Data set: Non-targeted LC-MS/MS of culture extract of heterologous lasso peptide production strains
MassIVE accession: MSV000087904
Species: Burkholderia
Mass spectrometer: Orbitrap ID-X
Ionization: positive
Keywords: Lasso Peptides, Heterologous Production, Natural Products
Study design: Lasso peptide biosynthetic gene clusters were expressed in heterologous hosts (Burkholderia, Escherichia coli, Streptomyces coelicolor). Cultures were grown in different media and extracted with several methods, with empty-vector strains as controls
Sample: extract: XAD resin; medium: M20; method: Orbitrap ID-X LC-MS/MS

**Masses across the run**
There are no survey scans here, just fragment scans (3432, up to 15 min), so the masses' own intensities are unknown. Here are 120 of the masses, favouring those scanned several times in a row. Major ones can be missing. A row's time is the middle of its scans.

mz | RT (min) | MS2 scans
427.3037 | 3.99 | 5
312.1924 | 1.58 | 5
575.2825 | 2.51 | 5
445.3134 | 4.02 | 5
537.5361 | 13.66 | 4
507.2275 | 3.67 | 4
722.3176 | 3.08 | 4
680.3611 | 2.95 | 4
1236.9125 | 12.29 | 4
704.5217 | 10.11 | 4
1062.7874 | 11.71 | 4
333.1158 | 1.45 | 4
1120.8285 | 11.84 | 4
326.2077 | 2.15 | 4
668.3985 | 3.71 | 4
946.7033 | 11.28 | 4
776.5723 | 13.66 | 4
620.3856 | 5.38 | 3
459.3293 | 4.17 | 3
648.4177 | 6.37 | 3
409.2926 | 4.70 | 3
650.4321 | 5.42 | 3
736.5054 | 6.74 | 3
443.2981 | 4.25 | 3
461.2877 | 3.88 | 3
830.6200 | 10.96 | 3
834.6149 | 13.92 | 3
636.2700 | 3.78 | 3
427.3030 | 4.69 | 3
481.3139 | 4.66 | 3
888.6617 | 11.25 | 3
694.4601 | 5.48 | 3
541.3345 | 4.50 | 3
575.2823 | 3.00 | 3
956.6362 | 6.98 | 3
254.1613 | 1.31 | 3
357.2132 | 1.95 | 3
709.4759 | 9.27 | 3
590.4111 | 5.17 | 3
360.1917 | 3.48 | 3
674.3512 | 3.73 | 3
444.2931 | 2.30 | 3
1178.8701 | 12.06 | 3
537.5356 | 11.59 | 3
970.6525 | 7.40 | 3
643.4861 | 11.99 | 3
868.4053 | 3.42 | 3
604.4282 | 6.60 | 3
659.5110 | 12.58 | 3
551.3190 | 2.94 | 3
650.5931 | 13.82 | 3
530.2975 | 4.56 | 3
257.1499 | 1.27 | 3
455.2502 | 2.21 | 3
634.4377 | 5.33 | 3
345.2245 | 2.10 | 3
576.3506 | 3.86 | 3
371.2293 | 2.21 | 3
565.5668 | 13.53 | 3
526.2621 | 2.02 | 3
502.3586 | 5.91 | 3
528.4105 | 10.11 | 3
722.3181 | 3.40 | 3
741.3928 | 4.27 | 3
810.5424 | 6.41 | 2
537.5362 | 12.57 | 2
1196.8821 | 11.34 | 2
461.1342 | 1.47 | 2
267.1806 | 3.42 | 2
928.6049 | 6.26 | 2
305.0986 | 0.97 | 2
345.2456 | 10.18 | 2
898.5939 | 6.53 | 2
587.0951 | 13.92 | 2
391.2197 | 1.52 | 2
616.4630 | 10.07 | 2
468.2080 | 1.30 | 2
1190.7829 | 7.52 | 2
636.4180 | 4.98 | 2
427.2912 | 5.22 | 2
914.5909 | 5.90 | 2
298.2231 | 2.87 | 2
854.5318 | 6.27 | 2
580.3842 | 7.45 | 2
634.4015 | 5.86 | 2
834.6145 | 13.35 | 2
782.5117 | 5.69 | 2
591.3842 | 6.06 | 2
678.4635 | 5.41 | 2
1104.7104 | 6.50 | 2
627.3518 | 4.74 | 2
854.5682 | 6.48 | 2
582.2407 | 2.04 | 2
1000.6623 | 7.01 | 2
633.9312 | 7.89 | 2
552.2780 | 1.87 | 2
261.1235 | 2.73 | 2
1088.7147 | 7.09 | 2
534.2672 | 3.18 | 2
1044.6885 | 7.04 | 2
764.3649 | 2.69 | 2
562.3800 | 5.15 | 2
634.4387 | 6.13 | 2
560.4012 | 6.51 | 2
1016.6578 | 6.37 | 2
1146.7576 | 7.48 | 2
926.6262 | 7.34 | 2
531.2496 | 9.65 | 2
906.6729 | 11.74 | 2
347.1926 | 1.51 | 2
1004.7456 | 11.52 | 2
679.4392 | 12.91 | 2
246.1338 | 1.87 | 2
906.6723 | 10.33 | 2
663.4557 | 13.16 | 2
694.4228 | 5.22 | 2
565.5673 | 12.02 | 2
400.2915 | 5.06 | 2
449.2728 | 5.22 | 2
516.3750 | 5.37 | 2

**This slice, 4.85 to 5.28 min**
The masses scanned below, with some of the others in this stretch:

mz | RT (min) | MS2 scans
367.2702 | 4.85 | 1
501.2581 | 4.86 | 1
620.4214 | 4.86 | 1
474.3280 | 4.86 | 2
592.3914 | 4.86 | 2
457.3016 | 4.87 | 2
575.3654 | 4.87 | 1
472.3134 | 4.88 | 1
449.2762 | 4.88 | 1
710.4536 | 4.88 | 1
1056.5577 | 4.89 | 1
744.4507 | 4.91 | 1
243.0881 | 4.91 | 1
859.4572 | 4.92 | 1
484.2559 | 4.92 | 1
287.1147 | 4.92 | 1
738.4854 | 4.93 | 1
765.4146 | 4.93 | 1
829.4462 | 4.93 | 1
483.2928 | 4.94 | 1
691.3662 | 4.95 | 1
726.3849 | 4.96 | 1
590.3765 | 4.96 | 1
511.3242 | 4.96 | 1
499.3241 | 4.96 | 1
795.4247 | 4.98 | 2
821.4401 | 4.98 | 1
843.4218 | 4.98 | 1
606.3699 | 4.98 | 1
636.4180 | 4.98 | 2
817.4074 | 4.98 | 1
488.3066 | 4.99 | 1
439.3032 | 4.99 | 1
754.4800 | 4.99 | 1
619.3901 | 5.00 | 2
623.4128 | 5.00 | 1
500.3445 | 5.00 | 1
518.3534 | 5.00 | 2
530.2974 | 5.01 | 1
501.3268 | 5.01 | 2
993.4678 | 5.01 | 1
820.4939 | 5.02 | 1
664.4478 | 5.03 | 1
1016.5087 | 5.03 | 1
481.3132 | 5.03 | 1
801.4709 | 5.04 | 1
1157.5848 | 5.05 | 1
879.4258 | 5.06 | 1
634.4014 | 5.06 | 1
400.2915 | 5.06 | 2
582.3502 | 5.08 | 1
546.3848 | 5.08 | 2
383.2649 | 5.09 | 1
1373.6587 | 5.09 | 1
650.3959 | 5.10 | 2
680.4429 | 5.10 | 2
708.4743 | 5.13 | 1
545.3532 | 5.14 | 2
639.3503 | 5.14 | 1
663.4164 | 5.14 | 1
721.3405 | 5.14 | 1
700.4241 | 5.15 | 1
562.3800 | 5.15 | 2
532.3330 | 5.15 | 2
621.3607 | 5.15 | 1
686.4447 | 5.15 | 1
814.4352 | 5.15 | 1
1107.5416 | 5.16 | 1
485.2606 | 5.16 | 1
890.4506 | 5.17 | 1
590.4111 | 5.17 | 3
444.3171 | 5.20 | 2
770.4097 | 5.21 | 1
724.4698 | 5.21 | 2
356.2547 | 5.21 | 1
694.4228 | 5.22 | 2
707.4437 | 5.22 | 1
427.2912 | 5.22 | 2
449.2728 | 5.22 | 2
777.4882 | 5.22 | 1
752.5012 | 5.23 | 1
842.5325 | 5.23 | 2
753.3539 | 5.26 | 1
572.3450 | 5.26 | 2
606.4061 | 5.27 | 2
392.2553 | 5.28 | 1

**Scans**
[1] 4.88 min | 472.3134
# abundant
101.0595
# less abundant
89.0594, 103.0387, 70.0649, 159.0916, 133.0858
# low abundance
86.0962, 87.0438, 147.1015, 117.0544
C22H42N5O6+; most likely C22H41N5O6 as [M+H]+. No structure assigned. This scan alone may not settle the call.
Peak assignments:
70.0649 C4H8N+
86.0962 C5H12N+
87.0438 C4H7O2+
101.0595 C5H9O2+
103.0387 C4H7O3+
117.0544 C5H9O3+
147.1015 C7H15O3+
159.0916 C10H11N2+

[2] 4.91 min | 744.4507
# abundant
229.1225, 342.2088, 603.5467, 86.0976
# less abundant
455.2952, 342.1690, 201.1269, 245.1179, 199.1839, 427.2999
Best ion formula, uncertain: C34H62N7O11+.
Peak assignments:
201.1269 C14H17O+
229.1225 C15H17O2+
245.1179 C15H17O3+
342.1690 C20H24NO4+
342.2088 C10H28N7O6+
455.2952 C20H43N2O9+
Ranked candidates for C34H61N7O11 [M+H]+:
CCC(C)C(N)C(=O)NC(CC(C)C)C(=O)NC(CC(=O)O)C(=O)NC(CC(C)C)C(=O)NCC(=O)NC(CC(C)C)C(=O)NC(C(=O)O)C(C)O (38%)
other (62%)

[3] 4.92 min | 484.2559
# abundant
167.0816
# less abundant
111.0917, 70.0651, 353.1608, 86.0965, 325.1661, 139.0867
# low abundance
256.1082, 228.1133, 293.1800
Best ion formula, uncertain: C25H34N5O5+.
Peak assignments:
70.0651 C4H8N+
86.0965 C5H12N+
111.0917 C6H11N2+
139.0867 C7H11N2O+
167.0816 C8H11N2O2+
228.1133 C13H14N3O+
256.1082 C14H14N3O2+
325.1661 C18H21N4O2+ (C7H13NO3 lost)
353.1608 C19H21N4O3+ (C6H13NO2 lost)

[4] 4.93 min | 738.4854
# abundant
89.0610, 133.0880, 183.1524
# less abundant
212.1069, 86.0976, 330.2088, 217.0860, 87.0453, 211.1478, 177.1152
Best ion formula, uncertain: C33H72NO16+. This scan alone may not settle the call.

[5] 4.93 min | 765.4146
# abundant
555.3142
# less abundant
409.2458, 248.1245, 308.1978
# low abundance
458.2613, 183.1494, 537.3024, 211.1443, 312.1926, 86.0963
By mass alone: 86.0963 C5H12N+.

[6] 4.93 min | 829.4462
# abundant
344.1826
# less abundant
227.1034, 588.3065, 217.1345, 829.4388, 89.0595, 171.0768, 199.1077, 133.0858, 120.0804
C40H61N8O11+; most likely C40H60N8O11 as [M+H]+. No structure assigned. This scan alone may not settle the call.
Peak assignments:
120.0804 C8H10N+
171.0768 C7H11N2O3+
199.1077 C9H15N2O3+
217.1345 C13H17N2O+
588.3065 C34H42N3O6+
829.4388 precursor

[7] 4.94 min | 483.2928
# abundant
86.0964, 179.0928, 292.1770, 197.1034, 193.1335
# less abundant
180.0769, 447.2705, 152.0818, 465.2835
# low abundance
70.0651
Neutral losses: 2 H2O to 447.2705. By mass alone: 152.0818 C7H10N3O+, 86.0964 C5H12N+, 70.0651 C4H8N+. Often a marker: 86.0964 (leucine or isoleucine immonium); isomers are possible. Ranked ion formulas (unconfirmed): C22H39N6O6+, score 0.37.

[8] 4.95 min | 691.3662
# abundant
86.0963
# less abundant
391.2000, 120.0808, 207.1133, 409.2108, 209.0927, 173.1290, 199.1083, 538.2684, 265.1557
By mass alone: 120.0808 C8H10N+, 86.0963 C5H12N+. Often a marker: 120.0808 (phenylalanine immonium), 86.0963 (leucine or isoleucine immonium); isomers are possible.

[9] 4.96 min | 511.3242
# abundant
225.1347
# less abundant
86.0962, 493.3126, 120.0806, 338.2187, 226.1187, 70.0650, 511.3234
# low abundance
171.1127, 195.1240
Best ion formula, uncertain: C24H43N6O6+. Class: Carboxylic acids and derivatives.
Peak assignments:
70.0650 C4H8N+
86.0962 C5H12N+
120.0806 C8H10N+
171.1127 C8H15N2O2+
195.1240 C9H15N4O+
225.1347 C10H17N4O2+
226.1187 C10H16N3O3+
338.2187 C16H28N5O3+ (C8H15NO3 lost)
493.3126 C24H41N6O5+ (H2O lost)
511.3234 precursor

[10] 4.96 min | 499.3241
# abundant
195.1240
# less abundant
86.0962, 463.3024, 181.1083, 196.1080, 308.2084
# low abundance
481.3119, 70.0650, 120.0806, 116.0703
Neutral losses: H2O to 481.3119, 2 H2O to 463.3024. By mass alone: 120.0806 C8H10N+, 116.0703 C5H10NO2+, 86.0962 C5H12N+, 70.0650 C4H8N+. Often a marker: 86.0962 (leucine or isoleucine immonium); isomers are possible.

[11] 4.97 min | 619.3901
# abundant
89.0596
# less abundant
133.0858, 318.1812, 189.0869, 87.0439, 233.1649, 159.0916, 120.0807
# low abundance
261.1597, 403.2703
By mass alone: 159.0916 C10H11N2+, 120.0807 C8H10N+, 89.0596 C4H9O2+, 87.0439 C4H7O2+. Often a marker: 159.0916 (tryptophan immonium), 120.0807 (phenylalanine immonium), 89.0596 (polyethylene glycol unit); isomers are possible.

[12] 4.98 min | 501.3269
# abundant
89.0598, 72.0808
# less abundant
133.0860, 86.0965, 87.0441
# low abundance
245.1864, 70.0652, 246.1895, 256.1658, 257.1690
By mass alone: 89.0598 C4H9O2+, 87.0441 C4H7O2+, 86.0965 C5H12N+, 72.0808 C4H10N+, 70.0652 C4H8N+. Often a marker: 89.0598 (polyethylene glycol unit), 86.0965 (leucine or isoleucine immonium); isomers are possible.

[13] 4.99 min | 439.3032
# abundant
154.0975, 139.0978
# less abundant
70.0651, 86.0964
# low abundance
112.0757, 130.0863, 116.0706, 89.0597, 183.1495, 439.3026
Best ion formula, uncertain: C21H39N6O4+. Another ion of the same compound would help confirm this.
Peak assignments:
70.0651 C4H8N+
86.0964 C5H12N+
112.0757 C6H10NO+
116.0706 C5H10NO2+
130.0863 C6H12NO2+
139.0978 C6H11N4+
154.0975 C7H12N3O+
183.1495 C10H19N2O+
439.3026 precursor

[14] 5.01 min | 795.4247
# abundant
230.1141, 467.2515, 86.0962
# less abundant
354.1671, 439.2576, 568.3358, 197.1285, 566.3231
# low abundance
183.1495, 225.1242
Best ion formula, uncertain: C36H59N8O12+.
Peak assignments:
86.0962 C5H12N+
183.1495 C10H19N2O+
197.1285 C10H17N2O2+
225.1242 C11H17N2O3+
566.3231 C32H44N3O6+

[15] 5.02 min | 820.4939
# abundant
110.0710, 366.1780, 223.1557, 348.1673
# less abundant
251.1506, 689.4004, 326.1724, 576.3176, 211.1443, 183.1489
By mass alone: 110.0710 C5H8N3+. Often a marker: 110.0710 (histidine immonium); isomers are possible.

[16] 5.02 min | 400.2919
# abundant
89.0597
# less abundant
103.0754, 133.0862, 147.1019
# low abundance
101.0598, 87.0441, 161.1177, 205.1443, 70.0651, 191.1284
C18H42NO8+; most likely C18H38O8 as [M+NH4]+. No structure assigned. Class: Organooxygen compounds.
Peak assignments:
87.0441 C4H7O2+
89.0597 C4H9O2+
101.0598 C5H9O2+
103.0754 C5H11O2+
147.1019 C7H15O3+
161.1177 C8H17O3+
205.1443 C10H21O4+

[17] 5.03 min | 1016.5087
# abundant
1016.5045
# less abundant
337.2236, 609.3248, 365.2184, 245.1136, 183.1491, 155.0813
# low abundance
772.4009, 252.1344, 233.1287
By mass alone: 155.0813 C7H11N2O2+.

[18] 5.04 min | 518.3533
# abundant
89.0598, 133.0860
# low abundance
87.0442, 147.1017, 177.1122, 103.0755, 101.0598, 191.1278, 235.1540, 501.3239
C23H52NO11+; most likely C23H48O11 as [M+NH4]+. No structure assigned. Class: Organooxygen compounds.
Peak assignments:
87.0442 C4H7O2+
89.0598 C4H9O2+
101.0598 C5H9O2+
103.0755 C5H11O2+
147.1017 C7H15O3+
177.1122 C8H17O4+
191.1278 C9H19O4+

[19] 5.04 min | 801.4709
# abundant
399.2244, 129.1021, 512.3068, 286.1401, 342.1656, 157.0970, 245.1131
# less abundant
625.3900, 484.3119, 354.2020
By mass alone: 157.0970 C7H13N2O2+, 129.1021 C6H13N2O+.

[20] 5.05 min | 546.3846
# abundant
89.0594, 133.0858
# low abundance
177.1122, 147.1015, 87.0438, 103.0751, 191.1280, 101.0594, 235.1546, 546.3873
C25H56NO11+; most likely C25H52O11 as [M+NH4]+. No structure assigned.
Peak assignments:
87.0438 C4H7O2+
89.0594 C4H9O2+
101.0594 C5H9O2+
103.0751 C5H11O2+
147.1015 C7H15O3+
177.1122 C8H17O4+
191.1280 C9H19O4+
235.1546 C11H23O5+
546.3873 precursor
Ranked candidates for C25H52O11 [M+NH4]+:
CC(CO)OCC(C)OCC(C)OCC(C)OCC(C)OCCOCCOCCOCCOCCO (in silico) (11%)
CC(O)COC(C)COC(C)COC(C)COC(C)COCCOCCOCCOCCOCCO (in silico) (5%)
other (84%)

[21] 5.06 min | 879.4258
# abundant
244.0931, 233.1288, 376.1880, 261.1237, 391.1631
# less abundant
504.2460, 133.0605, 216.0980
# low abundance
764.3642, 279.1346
C43H59N8O12+; most likely C43H58N8O12 as [M+H]+. No structure assigned.
Peak assignments:
133.0605 C4H9N2O3+
216.0980 C8H14N3O4+
233.1288 C13H17N2O2+
261.1237 C14H17N2O3+
391.1631 C19H19N8O2+

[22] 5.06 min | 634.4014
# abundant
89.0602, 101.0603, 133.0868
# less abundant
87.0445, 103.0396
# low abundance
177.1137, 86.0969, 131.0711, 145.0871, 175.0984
C28H60NO14+; most likely C28H56O14 as [M+NH4]+. No structure assigned.
Peak assignments:
87.0445 C4H7O2+
89.0602 C4H9O2+
101.0603 C5H9O2+
103.0396 C4H7O3+
131.0711 C6H11O3+
Ranked candidates:
CC(C)(C)OC(=O)COCCOCCOCCOCCOCCOCCOCCOCCOCCOCCOCCO as [M+NH4]+ (9%)
NCCOCCOCCOCCOCCOCCOCCOCCOCCOCCOCCOCCOCCOCCO as [M+H]+ (5%)
C=COCCOCCOCCOCCOCCOCCOCCOCCOCCOCCOCCOCCOCCO as [M+NH4]+ (in silico) (5%)
other (81%)

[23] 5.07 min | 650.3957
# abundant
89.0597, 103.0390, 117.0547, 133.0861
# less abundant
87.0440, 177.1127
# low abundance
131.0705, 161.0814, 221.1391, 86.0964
C28H60NO15+; most likely C28H56O15 as [M+NH4]+. No structure assigned.
Peak assignments:
87.0440 C4H7O2+
89.0597 C4H9O2+
103.0390 C4H7O3+
117.0547 C5H9O3+
131.0705 C6H11O3+
161.0814 C7H13O4+
177.1127 C8H17O4+
221.1391 C10H21O5+

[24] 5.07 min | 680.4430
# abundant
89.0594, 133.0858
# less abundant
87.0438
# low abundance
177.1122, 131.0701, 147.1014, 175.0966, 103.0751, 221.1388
Tentatively OCCOCCOCCOCCOCCOCCOCCCCOCCOCCOCCOCCOCCOCCOCCO or a related isomer (C30H62O15, [M+NH4]+). Class: Organooxygen compounds.
Peak assignments:
87.0438 C4H7O2+
89.0594 C4H9O2+
131.0701 C6H11O3+
147.1014 C7H15O3+
175.0966 C8H15O4+
177.1122 C8H17O4+

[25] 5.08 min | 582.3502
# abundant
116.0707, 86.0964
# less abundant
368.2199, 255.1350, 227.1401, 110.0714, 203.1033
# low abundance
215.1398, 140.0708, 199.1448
C28H48N5O8+; most likely C28H47N5O8 as [M+H]+. No structure assigned. Class: Carboxylic acids and derivatives.
Peak assignments:
86.0964 C5H12N+
110.0714 C5H8N3+
116.0707 C5H10NO2+
140.0708 C7H10NO2+
199.1448 C10H19N2O2+
203.1033 C8H15N2O4+
215.1398 C10H19N2O3+
255.1350 C12H19N2O4+
368.2199 C20H32O6+•

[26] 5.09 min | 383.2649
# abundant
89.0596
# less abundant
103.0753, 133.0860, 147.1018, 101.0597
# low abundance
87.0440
Comes out with scan 16, and together they fit one molecule, C18H38O8, as [M+NH4]+ there and [M+H]+ here. The ion is then C18H39O8+.
Peak assignments:
87.0440 C4H7O2+
89.0596 C4H9O2+
101.0597 C5H9O2+
103.0753 C5H11O2+
147.1018 C7H15O3+

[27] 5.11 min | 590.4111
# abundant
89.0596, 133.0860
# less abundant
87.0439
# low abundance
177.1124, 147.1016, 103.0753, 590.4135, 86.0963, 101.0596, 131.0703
C27H60NO12+; most likely C27H56O12 as [M+NH4]+. No structure assigned. Class: Organooxygen compounds.
Peak assignments:
87.0439 C4H7O2+
89.0596 C4H9O2+
101.0596 C5H9O2+
103.0753 C5H11O2+
131.0703 C6H11O3+
147.1016 C7H15O3+
177.1124 C8H17O4+
590.4135 precursor

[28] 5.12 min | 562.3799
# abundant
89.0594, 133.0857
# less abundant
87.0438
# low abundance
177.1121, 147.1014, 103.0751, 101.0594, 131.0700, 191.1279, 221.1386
C25H56NO12+; most likely C25H52O12 as [M+NH4]+. No structure assigned. Class: Organooxygen compounds.
Peak assignments:
87.0438 C4H7O2+
89.0594 C4H9O2+
101.0594 C5H9O2+
103.0751 C5H11O2+
131.0700 C6H11O3+
147.1014 C7H15O3+
177.1121 C8H17O4+
Ranked candidates for C25H52O12 [M+NH4]+:
CC(C)OCCOCCOCCOCCOCCOCCOCCOCCOCCOCCOCCO (6%)
CCOCCOCCOCCOCCOCCOCCOCCOCCOCCOCCOCCOC (5%)
CC(COCCOCCOCCOCCOCCO)OCC(C)OCC(C)OCCOCCOCCO (in silico) (4%)
other (85%)

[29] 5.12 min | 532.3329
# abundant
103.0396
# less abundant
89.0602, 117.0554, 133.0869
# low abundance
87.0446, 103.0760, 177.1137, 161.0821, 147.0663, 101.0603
C23H50NO12+; most likely C23H46O12 as [M+NH4]+. No structure assigned. Class: Carboxylic acids and derivatives.
Peak assignments:
87.0446 C4H7O2+
89.0602 C4H9O2+
103.0396 C4H7O3+
103.0760 C5H11O2+
117.0554 C5H9O3+

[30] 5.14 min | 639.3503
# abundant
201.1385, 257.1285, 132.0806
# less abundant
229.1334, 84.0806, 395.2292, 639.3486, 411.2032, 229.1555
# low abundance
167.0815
C33H47N6O7+; most likely C33H46N6O7 as [M+H]+. No structure assigned.
Peak assignments:
84.0806 C5H10N+
132.0806 C9H10N+
167.0815 C8H11N2O2+
201.1385 C13H17N2+
229.1334 C14H17N2O+
229.1555 C11H21N2O3+
257.1285 C15H17N2O2+
395.2292 C19H31N4O5+
411.2032 C22H27N4O4+
639.3486 precursor

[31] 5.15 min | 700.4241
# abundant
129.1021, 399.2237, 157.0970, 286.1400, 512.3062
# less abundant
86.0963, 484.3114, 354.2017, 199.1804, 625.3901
Neutral losses: C2H5NO2 to 625.3901. By mass alone: 157.0970 C7H13N2O2+, 129.1021 C6H13N2O+, 86.0963 C5H12N+. Often a marker: 86.0963 (leucine or isoleucine immonium); isomers are possible.

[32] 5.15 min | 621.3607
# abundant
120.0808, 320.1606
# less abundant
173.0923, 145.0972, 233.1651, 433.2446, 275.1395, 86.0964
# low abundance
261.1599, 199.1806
C30H49N6O8+; most likely C30H48N6O8 as [M+H]+. No structure assigned. Class: Polypeptides.
Peak assignments:
86.0964 C5H12N+
120.0808 C8H10N+
145.0972 C6H13N2O2+
173.0923 C7H13N2O3+
199.1806 C11H23N2O+
233.1651 C14H21N2O+
261.1599 C15H21N2O2+
275.1395 C15H19N2O3+
320.1606 C16H22N3O4+
433.2446 C22H33N4O5+ (C8H16N2O3 lost)

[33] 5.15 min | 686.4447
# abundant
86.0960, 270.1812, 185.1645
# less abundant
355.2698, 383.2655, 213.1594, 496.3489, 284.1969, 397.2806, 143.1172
C32H60N7O9+; most likely C32H59N7O9 as [M+H]+. No structure assigned.
Peak assignments:
86.0960 C5H12N+
143.1172 C7H15N2O+
185.1645 C10H21N2O+
213.1594 C11H21N2O2+
270.1812 C13H24N3O3+
284.1969 C14H26N3O3+
355.2698 C18H35N4O3+

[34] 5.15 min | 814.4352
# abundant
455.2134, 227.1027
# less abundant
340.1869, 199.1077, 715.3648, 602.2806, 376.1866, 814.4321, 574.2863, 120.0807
By mass alone: 120.0807 C8H10N+. Often a marker: 120.0807 (phenylalanine immonium); isomers are possible.

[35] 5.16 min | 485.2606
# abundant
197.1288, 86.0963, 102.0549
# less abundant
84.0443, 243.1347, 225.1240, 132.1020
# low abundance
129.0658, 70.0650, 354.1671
C22H37N4O8+; most likely C22H36N4O8 as [M+H]+. No structure assigned.
Peak assignments:
70.0650 C4H8N+
84.0443 C4H6NO+
86.0963 C5H12N+
102.0549 C4H8NO2+
129.0658 C5H9N2O2+
132.1020 C6H14NO2+
197.1288 C10H17N2O2+
225.1240 C11H17N2O3+
243.1347 C11H19N2O4+

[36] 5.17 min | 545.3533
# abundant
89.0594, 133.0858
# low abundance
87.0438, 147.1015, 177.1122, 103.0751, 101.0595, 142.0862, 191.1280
Elutes with scan 28, and together they fit one molecule, C25H52O12, as [M+NH4]+ there and [M+H]+ here. The ion is then C25H53O12+.
Peak assignments:
87.0438 C4H7O2+
89.0594 C4H9O2+
101.0595 C5H9O2+
103.0751 C5H11O2+
147.1015 C7H15O3+
177.1122 C8H17O4+

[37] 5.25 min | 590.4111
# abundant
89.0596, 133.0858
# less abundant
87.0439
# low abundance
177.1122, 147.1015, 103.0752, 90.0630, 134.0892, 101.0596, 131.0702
C27H60NO12+; most likely C27H56O12 as [M+NH4]+. No structure assigned.
Peak assignments:
87.0439 C4H7O2+
89.0596 C4H9O2+
101.0596 C5H9O2+
103.0752 C5H11O2+
147.1015 C7H15O3+
177.1122 C8H17O4+
Ranked candidates for C27H56O12 [M+NH4]+:
CC(CO)OCC(C)OCC(C)OCC(C)OCC(C)OCCOCCOCCOCCOCCOCCO (in silico) (13%)
CCC(C)COCCOCCOCCOCCOCCOCCOCCOCCOCCOCCOCCO (7%)
CCCCCOCCOCCOCCOCCOCCOCCOCCOCCOCCOCCOCCO (3%)
other (77%)

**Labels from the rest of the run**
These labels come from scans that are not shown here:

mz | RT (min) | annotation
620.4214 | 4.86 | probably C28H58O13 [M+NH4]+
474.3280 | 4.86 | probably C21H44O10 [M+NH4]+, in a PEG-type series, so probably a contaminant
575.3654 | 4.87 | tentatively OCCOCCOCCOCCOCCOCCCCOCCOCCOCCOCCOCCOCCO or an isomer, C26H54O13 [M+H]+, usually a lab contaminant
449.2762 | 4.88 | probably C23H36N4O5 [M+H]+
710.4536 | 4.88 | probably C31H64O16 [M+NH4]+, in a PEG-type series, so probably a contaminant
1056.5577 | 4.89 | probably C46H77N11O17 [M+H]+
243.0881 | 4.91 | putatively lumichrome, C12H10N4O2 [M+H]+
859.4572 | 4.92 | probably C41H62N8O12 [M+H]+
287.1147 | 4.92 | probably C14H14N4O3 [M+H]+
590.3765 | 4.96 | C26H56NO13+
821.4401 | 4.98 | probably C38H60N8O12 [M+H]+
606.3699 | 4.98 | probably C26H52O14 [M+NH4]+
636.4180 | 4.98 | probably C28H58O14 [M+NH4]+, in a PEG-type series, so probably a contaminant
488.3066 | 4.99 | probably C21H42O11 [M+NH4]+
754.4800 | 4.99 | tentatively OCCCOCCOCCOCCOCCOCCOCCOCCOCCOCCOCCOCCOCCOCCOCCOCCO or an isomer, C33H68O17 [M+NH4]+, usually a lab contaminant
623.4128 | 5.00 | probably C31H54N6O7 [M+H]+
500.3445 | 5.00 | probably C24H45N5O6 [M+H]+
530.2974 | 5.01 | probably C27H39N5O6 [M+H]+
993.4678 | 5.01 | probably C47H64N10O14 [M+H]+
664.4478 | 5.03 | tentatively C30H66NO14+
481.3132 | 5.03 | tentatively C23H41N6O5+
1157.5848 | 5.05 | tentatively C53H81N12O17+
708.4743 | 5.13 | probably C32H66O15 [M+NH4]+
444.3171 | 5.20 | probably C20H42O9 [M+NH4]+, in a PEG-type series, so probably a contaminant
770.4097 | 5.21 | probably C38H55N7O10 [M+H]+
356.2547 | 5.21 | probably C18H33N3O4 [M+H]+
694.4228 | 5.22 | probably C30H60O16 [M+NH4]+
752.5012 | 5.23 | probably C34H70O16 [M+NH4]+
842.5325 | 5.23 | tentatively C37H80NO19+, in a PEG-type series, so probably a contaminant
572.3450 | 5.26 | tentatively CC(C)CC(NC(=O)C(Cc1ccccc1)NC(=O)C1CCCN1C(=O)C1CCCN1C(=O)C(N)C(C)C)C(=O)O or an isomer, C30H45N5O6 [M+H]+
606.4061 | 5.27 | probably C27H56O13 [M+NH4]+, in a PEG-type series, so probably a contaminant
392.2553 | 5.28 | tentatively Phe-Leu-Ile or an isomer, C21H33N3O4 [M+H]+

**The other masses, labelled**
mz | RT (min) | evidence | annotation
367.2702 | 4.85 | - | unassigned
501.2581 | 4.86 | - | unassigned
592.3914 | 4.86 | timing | probably [M+NH4]+ of the molecule that gives 575.3654 (tentatively OCCOCCOCCOCCOCCOCCCCOCCOCCOCCOCCOCCOCCO or an isomer), usually a lab contaminant
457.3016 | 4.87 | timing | probably [M+H]+ of the molecule that gives 474.3280 (C21H44O10), in a PEG-type series, so probably a contaminant
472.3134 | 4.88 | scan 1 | probably C22H41N5O6 [M+H]+
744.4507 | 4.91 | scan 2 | tentatively C34H62N7O11+
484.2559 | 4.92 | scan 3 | tentatively C25H34N5O5+
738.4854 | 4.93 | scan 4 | tentatively C33H72NO16+
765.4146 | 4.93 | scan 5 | unassigned
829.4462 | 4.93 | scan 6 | probably C40H60N8O11 [M+H]+
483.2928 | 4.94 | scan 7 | unassigned
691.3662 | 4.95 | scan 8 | unassigned
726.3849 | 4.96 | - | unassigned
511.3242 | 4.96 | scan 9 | tentatively C24H43N6O6+
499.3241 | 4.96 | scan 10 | unassigned
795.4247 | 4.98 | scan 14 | tentatively C36H59N8O12+
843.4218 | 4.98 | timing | probably [M+Na]+ of the molecule that gives 821.4401 (C38H60N8O12)
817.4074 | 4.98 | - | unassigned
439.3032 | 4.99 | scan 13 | tentatively C21H39N6O4+
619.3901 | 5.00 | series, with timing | probably [M+H]+ of the molecule that gives 636.4180 (C28H58O14), in a PEG-type series, so probably a contaminant
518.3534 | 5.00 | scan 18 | probably C23H48O11 [M+NH4]+, in a PEG-type series, so probably a contaminant
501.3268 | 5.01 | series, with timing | probably [M+H]+ of the molecule that gives 518.3534 (C23H48O11), in a PEG-type series, so probably a contaminant
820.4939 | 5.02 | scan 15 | unassigned
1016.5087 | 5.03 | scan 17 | unassigned
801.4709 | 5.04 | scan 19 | unassigned
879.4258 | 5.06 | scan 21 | probably C43H58N8O12 [M+H]+
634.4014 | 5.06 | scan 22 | probably C28H56O14 [M+NH4]+
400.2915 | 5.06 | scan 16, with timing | probably [M+NH4]+ of the molecule that gives 383.2649 (C18H38O8), in a PEG-type series, so probably a contaminant
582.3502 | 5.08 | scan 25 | probably C28H47N5O8 [M+H]+
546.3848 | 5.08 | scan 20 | probably C25H52O11 [M+NH4]+, in a PEG-type series, so probably a contaminant
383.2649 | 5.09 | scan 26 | probably C18H38O8 [M+H]+, in a PEG-type series, so probably a contaminant
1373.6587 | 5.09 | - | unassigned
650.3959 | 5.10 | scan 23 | probably C28H56O15 [M+NH4]+
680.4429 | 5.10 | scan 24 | tentatively OCCOCCOCCOCCOCCOCCOCCCCOCCOCCOCCOCCOCCOCCOCCO or an isomer, C30H62O15 [M+NH4]+, usually a lab contaminant
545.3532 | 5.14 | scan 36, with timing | probably [M+H]+ of the molecule that gives 562.3800 (C25H52O12), in a PEG-type series, so probably a contaminant
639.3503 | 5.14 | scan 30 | probably C33H46N6O7 [M+H]+
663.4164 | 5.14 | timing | probably [M+H]+ of the molecule that gives 680.4429 (C30H62O15), usually a lab contaminant
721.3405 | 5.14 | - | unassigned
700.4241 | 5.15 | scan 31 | unassigned
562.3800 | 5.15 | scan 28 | probably C25H52O12 [M+NH4]+, in a PEG-type series, so probably a contaminant
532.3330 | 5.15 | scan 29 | probably C23H46O12 [M+NH4]+
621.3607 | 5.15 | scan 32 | probably C30H48N6O8 [M+H]+
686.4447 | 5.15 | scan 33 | probably C32H59N7O9 [M+H]+
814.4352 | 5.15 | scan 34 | unassigned
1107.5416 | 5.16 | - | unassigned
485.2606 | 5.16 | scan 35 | probably C22H36N4O8 [M+H]+
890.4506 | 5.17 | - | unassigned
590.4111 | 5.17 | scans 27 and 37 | probably C27H56O12 [M+NH4]+, in a PEG-type series, so probably a contaminant
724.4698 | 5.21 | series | likely an ethoxylated polymer, one of a series 44.026 Da apart in neutral mass
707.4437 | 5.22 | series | likely an ethoxylated polymer, one of a series 44.026 Da apart in neutral mass
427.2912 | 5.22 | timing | probably [M+H]+ of the molecule that gives 444.3171 (C20H42O9), in a PEG-type series, so probably a contaminant
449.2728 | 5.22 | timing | probably [M+Na]+ of the molecule that gives 444.3171 (C20H42O9), in a PEG-type series, so probably a contaminant
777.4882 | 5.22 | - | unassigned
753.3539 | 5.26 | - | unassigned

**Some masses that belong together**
- At 4.86 min, 2 masses probably come from one molecule, C21H44O10, in a PEG-type series, so probably a contaminant: 474.3280 [M+NH4]+ and 457.3016 [M+H]+.
- At 4.87 min, 2 masses probably come from one molecule, tentatively OCCOCCOCCOCCOCCOCCCCOCCOCCOCCOCCOCCOCCO or an isomer (C26H54O13), usually a lab contaminant: 575.3654 [M+H]+ and 592.3914 [M+NH4]+.
- At 4.98 min, 2 masses probably come from one molecule, C38H60N8O12: 821.4401 [M+H]+ and 843.4218 [M+Na]+.
- At 4.98 min, 2 masses probably come from one molecule, C28H58O14, in a PEG-type series, so probably a contaminant: 636.4180 [M+NH4]+ and 619.3901 [M+H]+.
- At 5.00 min, 2 masses probably come from one molecule, C23H48O11, in a PEG-type series, so probably a contaminant: 518.3534 [M+NH4]+ and 501.3268 [M+H]+.
- At 5.09 min, 2 masses probably come from one molecule, C18H38O8, in a PEG-type series, so probably a contaminant: 383.2649 [M+H]+ and 400.2915 [M+NH4]+.
- At 5.10 min, 2 masses probably come from one molecule, tentatively OCCOCCOCCOCCOCCOCCOCCCCOCCOCCOCCOCCOCCOCCOCCO or an isomer (C30H62O15), usually a lab contaminant: 680.4429 [M+NH4]+ and 663.4164 [M+H]+.
- At 5.15 min, 2 masses probably come from one molecule, C25H52O12, in a PEG-type series, so probably a contaminant: 562.3800 [M+NH4]+ and 545.3532 [M+H]+.
- At 5.20 min, 3 masses probably come from one molecule, C20H42O9, in a PEG-type series, so probably a contaminant: 444.3171 [M+NH4]+, 427.2912 [M+H]+ and 449.2728 [M+Na]+.